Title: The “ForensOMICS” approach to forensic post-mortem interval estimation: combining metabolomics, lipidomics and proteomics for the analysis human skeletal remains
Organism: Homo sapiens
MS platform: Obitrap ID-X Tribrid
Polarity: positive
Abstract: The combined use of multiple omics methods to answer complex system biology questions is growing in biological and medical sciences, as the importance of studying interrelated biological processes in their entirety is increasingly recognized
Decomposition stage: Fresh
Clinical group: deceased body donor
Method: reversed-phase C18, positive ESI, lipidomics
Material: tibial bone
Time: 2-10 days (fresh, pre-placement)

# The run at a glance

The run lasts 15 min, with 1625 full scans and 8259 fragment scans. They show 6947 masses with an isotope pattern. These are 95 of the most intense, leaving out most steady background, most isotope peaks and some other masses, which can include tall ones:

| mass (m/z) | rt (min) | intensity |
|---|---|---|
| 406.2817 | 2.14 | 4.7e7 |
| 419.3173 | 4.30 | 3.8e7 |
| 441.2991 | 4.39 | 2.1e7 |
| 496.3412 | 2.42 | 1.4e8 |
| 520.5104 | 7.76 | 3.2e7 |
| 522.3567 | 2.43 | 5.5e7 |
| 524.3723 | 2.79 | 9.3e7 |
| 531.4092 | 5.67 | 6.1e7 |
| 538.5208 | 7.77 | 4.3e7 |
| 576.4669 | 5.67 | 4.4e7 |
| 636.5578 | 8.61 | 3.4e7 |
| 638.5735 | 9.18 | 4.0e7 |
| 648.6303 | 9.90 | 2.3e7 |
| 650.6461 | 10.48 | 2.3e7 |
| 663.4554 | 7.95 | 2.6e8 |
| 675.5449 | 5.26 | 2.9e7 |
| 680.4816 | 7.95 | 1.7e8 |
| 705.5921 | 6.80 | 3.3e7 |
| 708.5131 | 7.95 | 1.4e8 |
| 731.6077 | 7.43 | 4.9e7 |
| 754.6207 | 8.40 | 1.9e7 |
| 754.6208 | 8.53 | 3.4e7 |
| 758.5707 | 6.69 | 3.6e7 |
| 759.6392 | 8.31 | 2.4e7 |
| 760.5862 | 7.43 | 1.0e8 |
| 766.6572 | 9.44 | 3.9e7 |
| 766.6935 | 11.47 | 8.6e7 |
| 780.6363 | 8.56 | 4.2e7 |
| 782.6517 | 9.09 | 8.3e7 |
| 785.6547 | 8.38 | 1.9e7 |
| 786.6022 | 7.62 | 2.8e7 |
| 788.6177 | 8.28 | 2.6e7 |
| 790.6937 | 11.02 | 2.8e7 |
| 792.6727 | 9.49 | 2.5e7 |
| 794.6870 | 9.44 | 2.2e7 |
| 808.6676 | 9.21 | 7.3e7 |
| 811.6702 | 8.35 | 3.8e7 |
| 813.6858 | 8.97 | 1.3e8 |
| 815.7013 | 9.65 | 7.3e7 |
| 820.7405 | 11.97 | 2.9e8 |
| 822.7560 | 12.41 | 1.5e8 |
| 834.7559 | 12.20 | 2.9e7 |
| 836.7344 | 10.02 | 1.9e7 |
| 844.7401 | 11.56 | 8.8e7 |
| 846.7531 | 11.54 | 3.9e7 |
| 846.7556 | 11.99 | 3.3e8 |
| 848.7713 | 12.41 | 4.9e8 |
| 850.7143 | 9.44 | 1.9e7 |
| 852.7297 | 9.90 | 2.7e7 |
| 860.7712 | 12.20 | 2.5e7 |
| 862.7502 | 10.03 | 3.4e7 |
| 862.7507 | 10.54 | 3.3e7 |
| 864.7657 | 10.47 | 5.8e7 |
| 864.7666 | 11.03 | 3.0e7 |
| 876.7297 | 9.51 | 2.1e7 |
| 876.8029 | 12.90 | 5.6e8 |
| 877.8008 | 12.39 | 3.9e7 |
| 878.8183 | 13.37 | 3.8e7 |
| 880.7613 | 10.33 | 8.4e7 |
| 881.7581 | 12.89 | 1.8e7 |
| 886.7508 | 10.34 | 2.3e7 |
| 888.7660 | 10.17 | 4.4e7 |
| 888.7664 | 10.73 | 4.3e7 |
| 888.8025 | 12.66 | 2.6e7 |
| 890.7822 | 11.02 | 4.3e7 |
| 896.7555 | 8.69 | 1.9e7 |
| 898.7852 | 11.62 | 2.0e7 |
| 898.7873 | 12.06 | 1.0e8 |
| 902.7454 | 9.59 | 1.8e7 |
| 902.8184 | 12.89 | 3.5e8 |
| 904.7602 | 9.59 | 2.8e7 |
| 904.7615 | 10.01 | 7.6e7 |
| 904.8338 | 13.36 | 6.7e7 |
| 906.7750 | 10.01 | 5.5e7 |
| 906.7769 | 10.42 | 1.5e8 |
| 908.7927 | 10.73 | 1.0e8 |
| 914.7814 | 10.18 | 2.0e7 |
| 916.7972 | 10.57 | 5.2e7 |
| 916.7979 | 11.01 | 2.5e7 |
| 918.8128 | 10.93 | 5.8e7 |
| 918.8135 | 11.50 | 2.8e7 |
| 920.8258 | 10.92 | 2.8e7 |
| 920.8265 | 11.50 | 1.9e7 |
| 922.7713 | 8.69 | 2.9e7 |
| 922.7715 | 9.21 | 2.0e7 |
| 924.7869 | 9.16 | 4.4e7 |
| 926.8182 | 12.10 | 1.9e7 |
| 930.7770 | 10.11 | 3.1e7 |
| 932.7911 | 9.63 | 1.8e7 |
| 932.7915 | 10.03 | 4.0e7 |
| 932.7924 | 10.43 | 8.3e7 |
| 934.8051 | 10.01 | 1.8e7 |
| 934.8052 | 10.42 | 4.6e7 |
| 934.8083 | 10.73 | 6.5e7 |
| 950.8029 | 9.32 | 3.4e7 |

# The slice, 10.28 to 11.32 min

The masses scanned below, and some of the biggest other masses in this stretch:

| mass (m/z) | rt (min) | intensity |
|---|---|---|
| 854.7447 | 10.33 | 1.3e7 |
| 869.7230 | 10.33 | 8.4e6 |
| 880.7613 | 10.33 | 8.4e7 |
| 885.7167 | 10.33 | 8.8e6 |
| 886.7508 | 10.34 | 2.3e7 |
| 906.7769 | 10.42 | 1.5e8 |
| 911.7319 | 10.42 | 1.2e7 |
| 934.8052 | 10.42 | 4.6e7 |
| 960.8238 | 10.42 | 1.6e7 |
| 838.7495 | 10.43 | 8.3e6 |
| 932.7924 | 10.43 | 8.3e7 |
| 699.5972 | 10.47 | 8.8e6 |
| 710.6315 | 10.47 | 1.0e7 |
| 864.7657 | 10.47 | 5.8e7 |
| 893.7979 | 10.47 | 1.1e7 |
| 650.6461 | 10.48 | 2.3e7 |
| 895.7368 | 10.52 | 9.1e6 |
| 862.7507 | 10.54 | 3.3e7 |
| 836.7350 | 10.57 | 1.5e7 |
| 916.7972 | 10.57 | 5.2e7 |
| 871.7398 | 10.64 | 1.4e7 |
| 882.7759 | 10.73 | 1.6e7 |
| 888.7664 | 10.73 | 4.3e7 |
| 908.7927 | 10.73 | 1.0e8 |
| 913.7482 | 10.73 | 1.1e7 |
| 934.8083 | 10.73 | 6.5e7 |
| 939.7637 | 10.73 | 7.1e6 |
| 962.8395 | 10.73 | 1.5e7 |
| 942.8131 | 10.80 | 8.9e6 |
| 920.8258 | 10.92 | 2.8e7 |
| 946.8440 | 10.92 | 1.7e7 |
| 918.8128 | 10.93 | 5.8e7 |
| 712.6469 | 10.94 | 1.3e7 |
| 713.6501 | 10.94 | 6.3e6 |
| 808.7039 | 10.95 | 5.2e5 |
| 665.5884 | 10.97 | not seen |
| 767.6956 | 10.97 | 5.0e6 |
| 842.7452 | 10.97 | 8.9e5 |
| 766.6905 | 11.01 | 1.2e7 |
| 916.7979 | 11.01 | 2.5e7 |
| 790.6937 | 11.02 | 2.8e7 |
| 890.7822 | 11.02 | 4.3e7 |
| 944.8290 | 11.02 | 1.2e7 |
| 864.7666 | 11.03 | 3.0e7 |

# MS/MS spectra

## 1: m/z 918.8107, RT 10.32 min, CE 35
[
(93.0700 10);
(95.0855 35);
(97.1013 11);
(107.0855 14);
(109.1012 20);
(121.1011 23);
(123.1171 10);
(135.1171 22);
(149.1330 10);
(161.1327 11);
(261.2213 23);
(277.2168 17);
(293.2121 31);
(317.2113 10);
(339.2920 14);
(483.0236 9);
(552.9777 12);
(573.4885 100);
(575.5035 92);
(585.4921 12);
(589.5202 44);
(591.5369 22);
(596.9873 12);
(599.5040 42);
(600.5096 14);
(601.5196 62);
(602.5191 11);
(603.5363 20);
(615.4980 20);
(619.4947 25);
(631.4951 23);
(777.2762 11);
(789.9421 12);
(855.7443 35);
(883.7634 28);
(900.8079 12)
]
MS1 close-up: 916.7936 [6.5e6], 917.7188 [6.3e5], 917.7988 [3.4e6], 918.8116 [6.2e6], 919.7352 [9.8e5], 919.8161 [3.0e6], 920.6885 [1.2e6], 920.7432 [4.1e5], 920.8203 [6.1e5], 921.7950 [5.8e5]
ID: Likely formula C57H104O7 ([M+NH4]+, ion C57H108NO7+). This scan alone may not settle the call.
Assigned peaks:
  855.7443 C55H99O6+
  619.4947 C38H67O6+
  603.5363 C39H71O4+
  601.5196 C39H69O4+
  591.5369 C38H71O4+
  589.5202 C38H69O4+
  575.5035 C37H67O4+
  573.4885 C37H65O4+
  339.2920 C24H37N+•
  317.2113 C20H29O3+
  293.2121 C18H29O3+
  277.2168 C18H29O2+
  261.2213 C18H29O+
  161.1327 C12H17+
  149.1330 C11H17+
  135.1171 C10H15+
  123.1171 C9H15+
  121.1011 C9H13+
  109.1012 C8H13+
  107.0855 C8H11+
  97.1013 C7H13+
  95.0855 C7H11+
  93.0700 C7H9+

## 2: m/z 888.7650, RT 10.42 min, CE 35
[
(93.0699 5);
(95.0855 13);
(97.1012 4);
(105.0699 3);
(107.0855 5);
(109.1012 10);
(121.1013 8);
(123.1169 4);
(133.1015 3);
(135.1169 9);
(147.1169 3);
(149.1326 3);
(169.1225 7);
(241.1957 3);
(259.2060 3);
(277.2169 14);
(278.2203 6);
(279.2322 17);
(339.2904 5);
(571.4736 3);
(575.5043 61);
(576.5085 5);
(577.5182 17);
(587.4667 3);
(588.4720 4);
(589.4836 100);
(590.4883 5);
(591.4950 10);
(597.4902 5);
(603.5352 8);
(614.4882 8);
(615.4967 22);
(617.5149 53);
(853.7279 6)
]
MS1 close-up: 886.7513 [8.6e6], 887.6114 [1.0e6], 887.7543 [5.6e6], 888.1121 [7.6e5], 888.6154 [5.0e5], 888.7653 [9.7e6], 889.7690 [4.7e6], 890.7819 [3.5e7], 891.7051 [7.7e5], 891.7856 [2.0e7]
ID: Composition C55H102NO7+; not identified further. Likely class: Glycerolipids.
Assigned peaks:
  853.7279 C55H97O6+ (loss of H2O + NH3)
  617.5149 C39H69O5+
  615.4967 C39H67O5+
  603.5352 C39H71O4+
  589.4836 C37H65O5+
  577.5182 C37H69O4+
  575.5043 C37H67O4+
  339.2904 C21H39O3+
  279.2322 C18H31O2+
  277.2169 C18H29O2+
  169.1225 C10H17O2+
  135.1169 C10H15+
  123.1169 C9H15+
  121.1013 C9H13+
  109.1012 C8H13+
  107.0855 C8H11+
  97.1012 C7H13+
  95.0855 C7H11+
  93.0699 C7H9+

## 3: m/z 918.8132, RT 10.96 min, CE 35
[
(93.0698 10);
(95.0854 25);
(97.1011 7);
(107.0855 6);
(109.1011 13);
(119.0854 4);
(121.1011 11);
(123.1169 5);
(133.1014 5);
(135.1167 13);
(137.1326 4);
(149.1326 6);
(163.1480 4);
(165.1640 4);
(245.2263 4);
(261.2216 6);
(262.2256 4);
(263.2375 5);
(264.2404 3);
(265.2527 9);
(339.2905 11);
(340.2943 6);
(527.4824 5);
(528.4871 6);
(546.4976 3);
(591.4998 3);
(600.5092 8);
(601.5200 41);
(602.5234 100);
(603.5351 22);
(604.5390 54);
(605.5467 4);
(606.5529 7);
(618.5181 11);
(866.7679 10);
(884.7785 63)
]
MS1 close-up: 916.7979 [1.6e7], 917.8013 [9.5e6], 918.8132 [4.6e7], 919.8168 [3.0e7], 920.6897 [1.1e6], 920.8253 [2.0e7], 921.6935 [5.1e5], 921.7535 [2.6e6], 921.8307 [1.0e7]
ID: Composition C57H108NO7+; not identified further.

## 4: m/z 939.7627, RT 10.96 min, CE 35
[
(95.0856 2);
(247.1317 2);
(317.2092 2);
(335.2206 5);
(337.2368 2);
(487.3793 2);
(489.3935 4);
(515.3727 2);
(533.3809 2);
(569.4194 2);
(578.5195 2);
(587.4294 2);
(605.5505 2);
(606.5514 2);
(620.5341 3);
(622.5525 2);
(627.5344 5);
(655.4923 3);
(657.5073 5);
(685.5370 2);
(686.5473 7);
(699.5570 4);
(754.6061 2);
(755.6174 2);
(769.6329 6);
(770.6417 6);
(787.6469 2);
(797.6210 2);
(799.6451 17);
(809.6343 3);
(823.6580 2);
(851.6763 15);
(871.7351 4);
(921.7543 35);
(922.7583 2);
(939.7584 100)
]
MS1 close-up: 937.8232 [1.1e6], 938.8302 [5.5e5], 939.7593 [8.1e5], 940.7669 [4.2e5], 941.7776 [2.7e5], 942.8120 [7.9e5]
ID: Tentative composition C57H104NaO8+.
Assigned peaks:
  939.7584 precursor
  921.7543 C57H102NaO7+ (loss of H2O)
  851.6763 C52H92NaO7+ (loss of C5H12O)
  787.6469 C49H87O7+
  699.5570 C44H75O6+
  685.5370 C41H74NaO6+
  655.4923 C39H68NaO6+
  569.4194 C34H58NaO5+
  533.3809 C30H54NaO6+
  487.3793 C31H51O4+
  337.2368 C20H33O4+
  317.2092 C18H30NaO3+
  95.0856 C7H11+

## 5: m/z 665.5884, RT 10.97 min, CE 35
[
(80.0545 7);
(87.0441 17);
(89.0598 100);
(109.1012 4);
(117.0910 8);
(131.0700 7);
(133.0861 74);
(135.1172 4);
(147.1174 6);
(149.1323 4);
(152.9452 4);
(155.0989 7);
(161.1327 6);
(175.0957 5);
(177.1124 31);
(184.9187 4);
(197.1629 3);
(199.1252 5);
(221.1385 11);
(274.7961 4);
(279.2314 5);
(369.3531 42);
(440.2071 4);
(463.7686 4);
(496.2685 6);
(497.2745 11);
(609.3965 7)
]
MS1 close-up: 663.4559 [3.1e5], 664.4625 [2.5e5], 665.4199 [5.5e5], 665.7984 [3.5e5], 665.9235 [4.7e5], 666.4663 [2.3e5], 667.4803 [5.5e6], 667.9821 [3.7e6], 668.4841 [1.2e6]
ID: Likely formula C45H76O3 ([M+H]+, ion C45H77O3+). Likely class: Steroids and steroid derivatives.
Assigned peaks:
  369.3531 C27H45+
  279.2314 C18H31O2+
  161.1327 C12H17+
  147.1174 C11H15+
  131.0700 C6H11O3+
  117.0910 C6H13O2+
  109.1012 C8H13+
  87.0441 C4H7O2+

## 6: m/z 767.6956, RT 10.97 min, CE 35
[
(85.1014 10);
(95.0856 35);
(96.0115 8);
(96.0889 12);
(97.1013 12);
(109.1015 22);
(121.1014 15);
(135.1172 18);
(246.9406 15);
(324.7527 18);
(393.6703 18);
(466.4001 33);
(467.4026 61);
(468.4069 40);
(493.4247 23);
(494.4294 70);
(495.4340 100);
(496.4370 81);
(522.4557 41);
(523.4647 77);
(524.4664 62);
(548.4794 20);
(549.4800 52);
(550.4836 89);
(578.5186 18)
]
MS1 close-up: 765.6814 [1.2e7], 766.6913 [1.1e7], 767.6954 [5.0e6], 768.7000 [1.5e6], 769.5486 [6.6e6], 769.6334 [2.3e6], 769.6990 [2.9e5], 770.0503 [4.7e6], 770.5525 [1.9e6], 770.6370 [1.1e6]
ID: Tentative composition C47H92NO6+. The selected precursor is its M+1 isotope peak.

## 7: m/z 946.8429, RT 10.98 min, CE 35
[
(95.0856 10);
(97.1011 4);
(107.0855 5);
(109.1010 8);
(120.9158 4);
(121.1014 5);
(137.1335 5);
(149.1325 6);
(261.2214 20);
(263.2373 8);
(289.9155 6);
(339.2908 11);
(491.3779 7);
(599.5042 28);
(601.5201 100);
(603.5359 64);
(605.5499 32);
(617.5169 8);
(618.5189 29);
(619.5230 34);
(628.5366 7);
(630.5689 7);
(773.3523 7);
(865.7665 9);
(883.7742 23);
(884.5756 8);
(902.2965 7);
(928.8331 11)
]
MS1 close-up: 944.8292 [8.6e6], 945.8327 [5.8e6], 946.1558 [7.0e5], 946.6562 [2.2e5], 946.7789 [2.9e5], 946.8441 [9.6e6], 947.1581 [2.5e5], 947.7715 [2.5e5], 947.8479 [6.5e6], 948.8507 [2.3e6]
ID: Tentative composition C59H112NO7+.
Assigned peaks:
  928.8331 C59H110NO6+ (loss of H2O)
  883.7742 C57H103O6+
  865.7665 C57H101O5+
  630.5689 C37H76NO6+
  617.5169 C39H69O5+
  605.5499 C39H73O4+
  603.5359 C39H71O4+
  601.5201 C39H69O4+
  339.2908 C21H39O3+
  263.2373 C18H31O+
  261.2214 C18H29O+
  149.1325 C11H17+
  137.1335 C10H17+
  121.1014 C9H13+
  109.1010 C8H13+
  107.0855 C8H11+
  95.0856 C7H11+

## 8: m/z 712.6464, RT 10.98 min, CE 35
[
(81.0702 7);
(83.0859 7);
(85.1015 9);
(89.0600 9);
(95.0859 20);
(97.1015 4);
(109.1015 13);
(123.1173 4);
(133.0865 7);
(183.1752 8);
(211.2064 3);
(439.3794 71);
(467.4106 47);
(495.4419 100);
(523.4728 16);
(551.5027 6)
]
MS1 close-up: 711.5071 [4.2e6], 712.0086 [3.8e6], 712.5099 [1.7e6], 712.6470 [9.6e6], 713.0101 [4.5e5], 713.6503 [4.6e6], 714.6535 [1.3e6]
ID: Level 3: TG 40:0 | C43H82O6 | [M+NH4]+.
Assigned peaks:
  551.5027 C35H67O4+
  523.4728 C33H63O4+
  495.4419 C31H59O4+
  467.4106 C29H55O4+
  439.3794 C27H51O4+
  183.1752 C12H23O+
  123.1173 C9H15+
  109.1015 C8H13+
  97.1015 C7H13+
  95.0859 C7H11+
  85.1015 C6H13+
  83.0859 C6H11+
  81.0702 C6H9+

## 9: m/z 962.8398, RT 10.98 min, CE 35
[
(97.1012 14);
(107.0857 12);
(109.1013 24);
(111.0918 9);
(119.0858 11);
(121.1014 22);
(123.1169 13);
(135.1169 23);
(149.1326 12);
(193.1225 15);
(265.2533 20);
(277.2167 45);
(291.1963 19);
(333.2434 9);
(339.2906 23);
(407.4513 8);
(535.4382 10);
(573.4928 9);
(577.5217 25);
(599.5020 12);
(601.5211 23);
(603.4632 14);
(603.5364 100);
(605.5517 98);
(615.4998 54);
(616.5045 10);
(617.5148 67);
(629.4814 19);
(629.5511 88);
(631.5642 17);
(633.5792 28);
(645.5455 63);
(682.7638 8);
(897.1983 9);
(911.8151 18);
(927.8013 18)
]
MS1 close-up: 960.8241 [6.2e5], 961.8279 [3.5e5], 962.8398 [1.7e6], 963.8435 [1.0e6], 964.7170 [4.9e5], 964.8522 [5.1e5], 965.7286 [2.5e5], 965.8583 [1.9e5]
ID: Tentative composition C59H112NO8+.
Assigned peaks:
  927.8013 C59H107O7+ (loss of H2O + NH3)
  645.5455 C41H73O5+
  633.5792 C41H77O4+
  631.5642 C41H75O4+
  629.5511 C41H73O4+
  617.5148 C39H69O5+
  605.5517 C39H73O4+
  603.5364 C39H71O4+
  601.5211 C39H69O4+
  577.5217 C37H69O4+
  535.4382 C33H59O5+
  339.2906 C21H39O3+
  333.2434 C21H33O3+
  291.1963 C18H27O3+
  277.2167 C18H29O2+
  265.2533 C18H33O+
  193.1225 C12H17O2+
  149.1326 C11H17+
  135.1169 C10H15+
  123.1169 C9H15+
  121.1014 C9H13+
  119.0858 C9H11+
  109.1013 C8H13+
  107.0857 C8H11+
  97.1012 C7H13+

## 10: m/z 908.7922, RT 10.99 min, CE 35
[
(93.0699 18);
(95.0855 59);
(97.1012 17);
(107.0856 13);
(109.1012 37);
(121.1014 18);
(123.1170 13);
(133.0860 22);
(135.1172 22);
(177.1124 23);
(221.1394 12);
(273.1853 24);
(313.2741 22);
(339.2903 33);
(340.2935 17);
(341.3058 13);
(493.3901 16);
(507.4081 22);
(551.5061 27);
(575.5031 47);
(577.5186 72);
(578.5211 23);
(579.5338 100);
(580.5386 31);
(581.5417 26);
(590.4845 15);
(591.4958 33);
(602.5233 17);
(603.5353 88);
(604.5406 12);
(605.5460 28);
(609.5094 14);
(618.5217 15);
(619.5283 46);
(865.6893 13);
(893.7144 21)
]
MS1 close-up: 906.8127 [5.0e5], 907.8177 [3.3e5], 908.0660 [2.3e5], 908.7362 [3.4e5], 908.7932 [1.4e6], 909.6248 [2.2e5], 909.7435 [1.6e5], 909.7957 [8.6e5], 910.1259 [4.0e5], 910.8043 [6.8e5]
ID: Tentative composition C55H106NO8+.
Assigned peaks:
  619.5283 C39H71O5+
  618.5217 C39H70O5+•
  609.5094 C37H69O6+
  603.5353 C39H71O4+
  579.5338 C37H71O4+
  577.5186 C37H69O4+
  575.5031 C37H67O4+
  551.5061 C35H67O4+
  493.3901 C30H53O5+
  341.3058 C21H41O3+
  339.2903 C21H39O3+
  313.2741 C19H37O3+
  273.1853 C18H25O2+
  135.1172 C10H15+
  123.1170 C9H15+
  121.1014 C9H13+
  109.1012 C8H13+
  107.0856 C8H11+
  97.1012 C7H13+
  95.0855 C7H11+
  93.0699 C7H9+

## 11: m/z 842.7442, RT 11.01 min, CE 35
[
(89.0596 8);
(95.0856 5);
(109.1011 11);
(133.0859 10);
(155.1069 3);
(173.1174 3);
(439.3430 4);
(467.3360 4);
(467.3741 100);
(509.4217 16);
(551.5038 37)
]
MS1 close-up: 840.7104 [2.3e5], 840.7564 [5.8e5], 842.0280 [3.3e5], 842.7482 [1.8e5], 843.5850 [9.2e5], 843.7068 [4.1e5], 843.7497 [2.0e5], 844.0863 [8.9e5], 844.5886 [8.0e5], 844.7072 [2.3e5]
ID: By mass alone: 109.1011 C8H13+, 95.0856 C7H11+, 89.0596 C4H9O2+.

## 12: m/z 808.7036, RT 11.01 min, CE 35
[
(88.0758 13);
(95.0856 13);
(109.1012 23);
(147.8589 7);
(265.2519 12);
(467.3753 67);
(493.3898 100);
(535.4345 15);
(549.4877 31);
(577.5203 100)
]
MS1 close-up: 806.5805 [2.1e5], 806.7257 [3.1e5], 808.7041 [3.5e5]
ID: Tentative composition C49H94NO7+.
Assigned peaks:
  577.5203 C37H69O4+
  549.4877 C35H65O4+
  535.4345 C33H59O5+
  493.3898 C30H53O5+
  467.3753 C28H51O5+
  265.2519 C18H33O+
  109.1012 C8H13+
  95.0856 C7H11+

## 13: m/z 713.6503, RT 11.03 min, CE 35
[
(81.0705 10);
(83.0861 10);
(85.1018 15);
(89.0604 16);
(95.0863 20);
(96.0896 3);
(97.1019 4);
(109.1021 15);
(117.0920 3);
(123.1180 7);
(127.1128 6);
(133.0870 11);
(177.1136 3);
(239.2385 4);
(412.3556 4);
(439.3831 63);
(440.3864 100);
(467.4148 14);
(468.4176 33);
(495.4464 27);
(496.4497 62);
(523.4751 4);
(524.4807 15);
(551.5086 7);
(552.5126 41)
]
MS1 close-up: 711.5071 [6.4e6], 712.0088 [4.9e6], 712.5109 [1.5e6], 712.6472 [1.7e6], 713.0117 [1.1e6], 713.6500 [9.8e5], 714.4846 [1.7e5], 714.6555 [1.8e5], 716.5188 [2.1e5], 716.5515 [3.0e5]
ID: Tentative composition C43H86NO6+. The spectrum may be mixed.

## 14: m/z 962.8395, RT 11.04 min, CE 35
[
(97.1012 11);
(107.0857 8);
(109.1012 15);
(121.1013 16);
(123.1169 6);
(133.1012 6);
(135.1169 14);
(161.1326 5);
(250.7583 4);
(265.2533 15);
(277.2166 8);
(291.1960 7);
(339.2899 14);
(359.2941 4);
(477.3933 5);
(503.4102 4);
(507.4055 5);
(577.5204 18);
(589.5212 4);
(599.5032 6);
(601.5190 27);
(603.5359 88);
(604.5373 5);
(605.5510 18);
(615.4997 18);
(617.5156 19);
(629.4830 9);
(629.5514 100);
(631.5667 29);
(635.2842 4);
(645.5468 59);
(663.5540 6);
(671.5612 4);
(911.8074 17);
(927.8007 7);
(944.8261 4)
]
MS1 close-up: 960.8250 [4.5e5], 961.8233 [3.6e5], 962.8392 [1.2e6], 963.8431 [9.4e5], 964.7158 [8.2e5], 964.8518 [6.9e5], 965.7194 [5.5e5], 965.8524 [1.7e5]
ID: Tentative composition C59H112NO8+.
Assigned peaks:
  944.8261 C59H110NO7+ (loss of H2O)
  927.8007 C59H107O7+ (loss of H2O + NH3)
  663.5540 C41H75O6+
  645.5468 C41H73O5+
  631.5667 C41H75O4+
  629.5514 C41H73O4+
  617.5156 C39H69O5+
  605.5510 C39H73O4+
  603.5359 C39H71O4+
  601.5190 C39H69O4+
  589.5212 C38H69O4+
  577.5204 C37H69O4+
  507.4055 C31H55O5+
  503.4102 C32H55O4+
  477.3933 C30H53O4+
  359.2941 C24H39O2+
  339.2899 C21H39O3+
  291.1960 C18H27O3+
  277.2166 C18H29O2+
  265.2533 C18H33O+
  161.1326 C12H17+
  135.1169 C10H15+
  123.1169 C9H15+
  121.1013 C9H13+
  109.1012 C8H13+
  107.0857 C8H11+
  97.1012 C7H13+

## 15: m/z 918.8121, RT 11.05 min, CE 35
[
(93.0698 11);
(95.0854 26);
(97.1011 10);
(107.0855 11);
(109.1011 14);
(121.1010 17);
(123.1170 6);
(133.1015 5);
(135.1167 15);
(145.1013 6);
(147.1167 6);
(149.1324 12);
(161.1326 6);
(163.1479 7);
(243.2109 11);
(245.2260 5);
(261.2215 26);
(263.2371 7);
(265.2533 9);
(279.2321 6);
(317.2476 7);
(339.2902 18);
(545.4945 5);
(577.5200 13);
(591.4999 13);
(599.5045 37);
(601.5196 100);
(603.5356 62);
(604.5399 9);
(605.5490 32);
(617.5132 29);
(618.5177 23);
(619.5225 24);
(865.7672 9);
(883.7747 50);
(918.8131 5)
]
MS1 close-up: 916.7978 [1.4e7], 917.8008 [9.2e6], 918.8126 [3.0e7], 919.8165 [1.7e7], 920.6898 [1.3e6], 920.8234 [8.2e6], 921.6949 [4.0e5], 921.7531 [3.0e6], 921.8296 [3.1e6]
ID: Likely formula C57H104O7 ([M+NH4]+, ion C57H108NO7+). Likely class: Glycerolipids.
Assigned peaks:
  918.8131 precursor
  883.7747 C57H103O6+ (loss of H2O + NH3)
  865.7672 C57H101O5+ (loss of 2 H2O + NH3)
  617.5132 C39H69O5+
  605.5490 C39H73O4+
  603.5356 C39H71O4+
  601.5196 C39H69O4+
  591.4999 C37H67O5+
  577.5200 C37H69O4+
  545.4945 C36H65O3+
  339.2902 C21H39O3+
  317.2476 C21H33O2+
  279.2321 C18H31O2+
  265.2533 C18H33O+
  263.2371 C18H31O+
  261.2215 C18H29O+
  245.2260 C18H29+
  243.2109 C18H27+
  163.1479 C12H19+
  161.1326 C12H17+
  149.1324 C11H17+
  147.1167 C11H15+
  145.1013 C11H13+
  135.1167 C10H15+
  123.1170 C9H15+
  121.1010 C9H13+
  109.1011 C8H13+
  107.0855 C8H11+
  97.1011 C7H13+
  95.0854 C7H11+
  93.0698 C7H9+

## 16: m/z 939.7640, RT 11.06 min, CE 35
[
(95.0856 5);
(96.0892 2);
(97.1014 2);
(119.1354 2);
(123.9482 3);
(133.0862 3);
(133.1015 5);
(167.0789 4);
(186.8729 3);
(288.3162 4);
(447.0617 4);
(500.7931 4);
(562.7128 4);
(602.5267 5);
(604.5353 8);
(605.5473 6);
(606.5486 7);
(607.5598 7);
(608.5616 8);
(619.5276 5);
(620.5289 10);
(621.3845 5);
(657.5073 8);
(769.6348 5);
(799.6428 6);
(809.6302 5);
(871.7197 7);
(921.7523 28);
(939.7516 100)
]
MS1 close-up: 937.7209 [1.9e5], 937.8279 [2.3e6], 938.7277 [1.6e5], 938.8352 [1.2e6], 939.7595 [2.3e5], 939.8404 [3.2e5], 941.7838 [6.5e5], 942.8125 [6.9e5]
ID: Tentative composition C57H104NaO8+. The spectrum may be mixed.
Assigned peaks:
  939.7516 precursor
  921.7523 C57H102NaO7+ (loss of H2O)
  809.6302 C49H86NaO7+
  605.5473 C37H74NaO4+
  97.1014 C7H13+
  95.0856 C7H11+

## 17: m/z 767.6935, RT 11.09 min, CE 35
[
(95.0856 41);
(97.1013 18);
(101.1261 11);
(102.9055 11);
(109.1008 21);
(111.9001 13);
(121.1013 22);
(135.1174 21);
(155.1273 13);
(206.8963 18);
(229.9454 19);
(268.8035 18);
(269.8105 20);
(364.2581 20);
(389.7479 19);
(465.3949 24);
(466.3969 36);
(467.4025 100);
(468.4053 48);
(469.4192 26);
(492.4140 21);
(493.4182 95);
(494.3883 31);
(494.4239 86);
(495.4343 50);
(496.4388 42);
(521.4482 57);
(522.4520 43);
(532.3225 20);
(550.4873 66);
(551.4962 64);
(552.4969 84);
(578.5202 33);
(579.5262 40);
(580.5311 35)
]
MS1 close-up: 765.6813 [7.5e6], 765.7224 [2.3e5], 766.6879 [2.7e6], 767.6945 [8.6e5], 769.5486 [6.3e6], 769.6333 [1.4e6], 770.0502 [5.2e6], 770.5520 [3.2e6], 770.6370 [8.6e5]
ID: By mass alone: 135.1174 C10H15+, 121.1013 C9H13+, 109.1008 C8H13+, 97.1013 C7H13+, 95.0856 C7H11+.

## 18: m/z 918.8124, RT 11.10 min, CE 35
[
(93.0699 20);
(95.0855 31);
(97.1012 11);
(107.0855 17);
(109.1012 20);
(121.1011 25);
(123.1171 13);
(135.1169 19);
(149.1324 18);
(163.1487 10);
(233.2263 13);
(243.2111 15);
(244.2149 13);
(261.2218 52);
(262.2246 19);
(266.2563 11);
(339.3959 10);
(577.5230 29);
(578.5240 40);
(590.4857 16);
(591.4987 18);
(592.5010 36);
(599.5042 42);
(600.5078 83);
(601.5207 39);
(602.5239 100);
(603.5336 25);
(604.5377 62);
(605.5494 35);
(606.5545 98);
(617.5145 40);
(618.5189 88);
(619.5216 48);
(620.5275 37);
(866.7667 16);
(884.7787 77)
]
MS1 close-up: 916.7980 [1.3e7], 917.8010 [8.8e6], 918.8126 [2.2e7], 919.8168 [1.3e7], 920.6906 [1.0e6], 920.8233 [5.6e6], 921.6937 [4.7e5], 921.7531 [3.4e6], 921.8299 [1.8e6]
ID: Composition C57H108NO7+; not identified further. This scan alone may not settle the call.

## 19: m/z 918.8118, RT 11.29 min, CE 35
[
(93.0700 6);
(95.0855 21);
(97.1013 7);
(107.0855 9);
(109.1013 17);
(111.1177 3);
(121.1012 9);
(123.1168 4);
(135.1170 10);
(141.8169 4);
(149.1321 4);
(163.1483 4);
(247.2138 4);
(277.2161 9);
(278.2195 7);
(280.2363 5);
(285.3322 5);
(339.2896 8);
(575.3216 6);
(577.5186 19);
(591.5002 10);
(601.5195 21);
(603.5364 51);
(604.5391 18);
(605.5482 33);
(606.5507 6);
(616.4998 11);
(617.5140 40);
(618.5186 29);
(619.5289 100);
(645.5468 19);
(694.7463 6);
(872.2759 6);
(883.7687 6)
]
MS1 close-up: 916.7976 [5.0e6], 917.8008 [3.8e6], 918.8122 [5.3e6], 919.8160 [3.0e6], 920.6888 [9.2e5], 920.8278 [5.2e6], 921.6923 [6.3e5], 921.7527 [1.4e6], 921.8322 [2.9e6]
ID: Composition C57H108NO7+; not identified further. Likely class: Glycerolipids.
Assigned peaks:
  694.7463 C46H96NO2+
  645.5468 C41H73O5+
  619.5289 C39H71O5+
  617.5140 C39H69O5+
  605.5482 C39H73O4+
  603.5364 C39H71O4+
  601.5195 C39H69O4+
  591.5002 C37H67O5+
  577.5186 C37H69O4+
  339.2896 C21H39O3+
  277.2161 C18H29O2+
  163.1483 C12H19+
  149.1321 C11H17+
  135.1170 C10H15+
  121.1012 C9H13+
  109.1013 C8H13+
  107.0855 C8H11+
  97.1013 C7H13+
  95.0855 C7H11+
  93.0700 C7H9+

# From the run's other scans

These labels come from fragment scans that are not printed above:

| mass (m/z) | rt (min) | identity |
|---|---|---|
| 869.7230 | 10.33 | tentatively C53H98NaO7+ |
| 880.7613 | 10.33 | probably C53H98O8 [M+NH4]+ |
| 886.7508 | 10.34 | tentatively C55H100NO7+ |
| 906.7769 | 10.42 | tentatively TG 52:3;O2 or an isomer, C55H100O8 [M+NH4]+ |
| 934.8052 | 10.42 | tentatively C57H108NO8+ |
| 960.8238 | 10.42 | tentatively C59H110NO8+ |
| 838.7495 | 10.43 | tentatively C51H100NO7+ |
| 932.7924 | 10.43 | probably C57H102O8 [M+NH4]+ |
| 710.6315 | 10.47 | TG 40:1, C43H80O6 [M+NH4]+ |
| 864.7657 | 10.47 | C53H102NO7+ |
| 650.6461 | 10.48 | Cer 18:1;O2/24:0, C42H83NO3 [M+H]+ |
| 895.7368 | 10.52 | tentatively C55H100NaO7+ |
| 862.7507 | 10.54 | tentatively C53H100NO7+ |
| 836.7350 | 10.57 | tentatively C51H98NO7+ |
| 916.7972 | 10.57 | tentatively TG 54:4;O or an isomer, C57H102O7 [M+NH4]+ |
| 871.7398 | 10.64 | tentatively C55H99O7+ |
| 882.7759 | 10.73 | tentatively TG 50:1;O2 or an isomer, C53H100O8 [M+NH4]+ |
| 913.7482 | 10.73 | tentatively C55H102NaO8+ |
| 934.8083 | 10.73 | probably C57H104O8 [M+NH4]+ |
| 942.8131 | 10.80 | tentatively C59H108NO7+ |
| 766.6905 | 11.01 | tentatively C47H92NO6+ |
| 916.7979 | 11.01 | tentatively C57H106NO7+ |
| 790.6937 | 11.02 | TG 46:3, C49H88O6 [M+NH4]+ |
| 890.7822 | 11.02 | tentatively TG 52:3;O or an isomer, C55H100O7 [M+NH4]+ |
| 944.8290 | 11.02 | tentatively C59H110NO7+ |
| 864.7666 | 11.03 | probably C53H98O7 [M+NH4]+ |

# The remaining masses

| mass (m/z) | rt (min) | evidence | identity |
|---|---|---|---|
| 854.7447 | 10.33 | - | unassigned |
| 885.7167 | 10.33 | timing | probably [M+Na]+ of the molecule that gives 880.7613 (C53H98O8) |
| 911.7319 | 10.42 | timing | probably [M+Na]+ of the molecule that gives 906.7769 (tentatively TG 52:3;O2 or an isomer) |
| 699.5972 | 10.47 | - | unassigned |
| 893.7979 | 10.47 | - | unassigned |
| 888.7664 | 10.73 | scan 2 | C55H102NO7+ |
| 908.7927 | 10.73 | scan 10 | tentatively C55H106NO8+ |
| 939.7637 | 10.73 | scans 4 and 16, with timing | probably [M+Na]+ of the molecule that gives 934.8083 (C57H104O8) |
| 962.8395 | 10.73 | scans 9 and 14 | tentatively C59H112NO8+ |
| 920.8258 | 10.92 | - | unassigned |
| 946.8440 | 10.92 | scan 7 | tentatively C59H112NO7+ |
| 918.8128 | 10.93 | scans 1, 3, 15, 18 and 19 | probably C57H104O7 [M+NH4]+ |
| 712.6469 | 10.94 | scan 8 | TG 40:0, C43H82O6 [M+NH4]+ |
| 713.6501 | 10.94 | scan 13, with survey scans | probably an isotope peak of 712.6469 |
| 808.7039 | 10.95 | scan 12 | tentatively C49H94NO7+ |
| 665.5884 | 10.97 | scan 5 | probably C45H76O3 [M+H]+ (not in the survey scan, so doubtful) |
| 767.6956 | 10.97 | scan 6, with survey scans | probably an isotope peak of 766.6905 |
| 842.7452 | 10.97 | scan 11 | unassigned |

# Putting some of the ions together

- At 10.33 min, 2 masses probably come from one molecule, C53H98O8: 880.7613 [M+NH4]+ and 885.7167 [M+Na]+.
- At 10.42 min, 2 masses probably come from one molecule, tentatively TG 52:3;O2 or an isomer (C55H100O8): 906.7769 [M+NH4]+ and 911.7319 [M+Na]+.
- At 10.73 min, 2 masses probably come from one molecule, C57H104O8: 934.8083 [M+NH4]+ and 939.7637 [M+Na]+.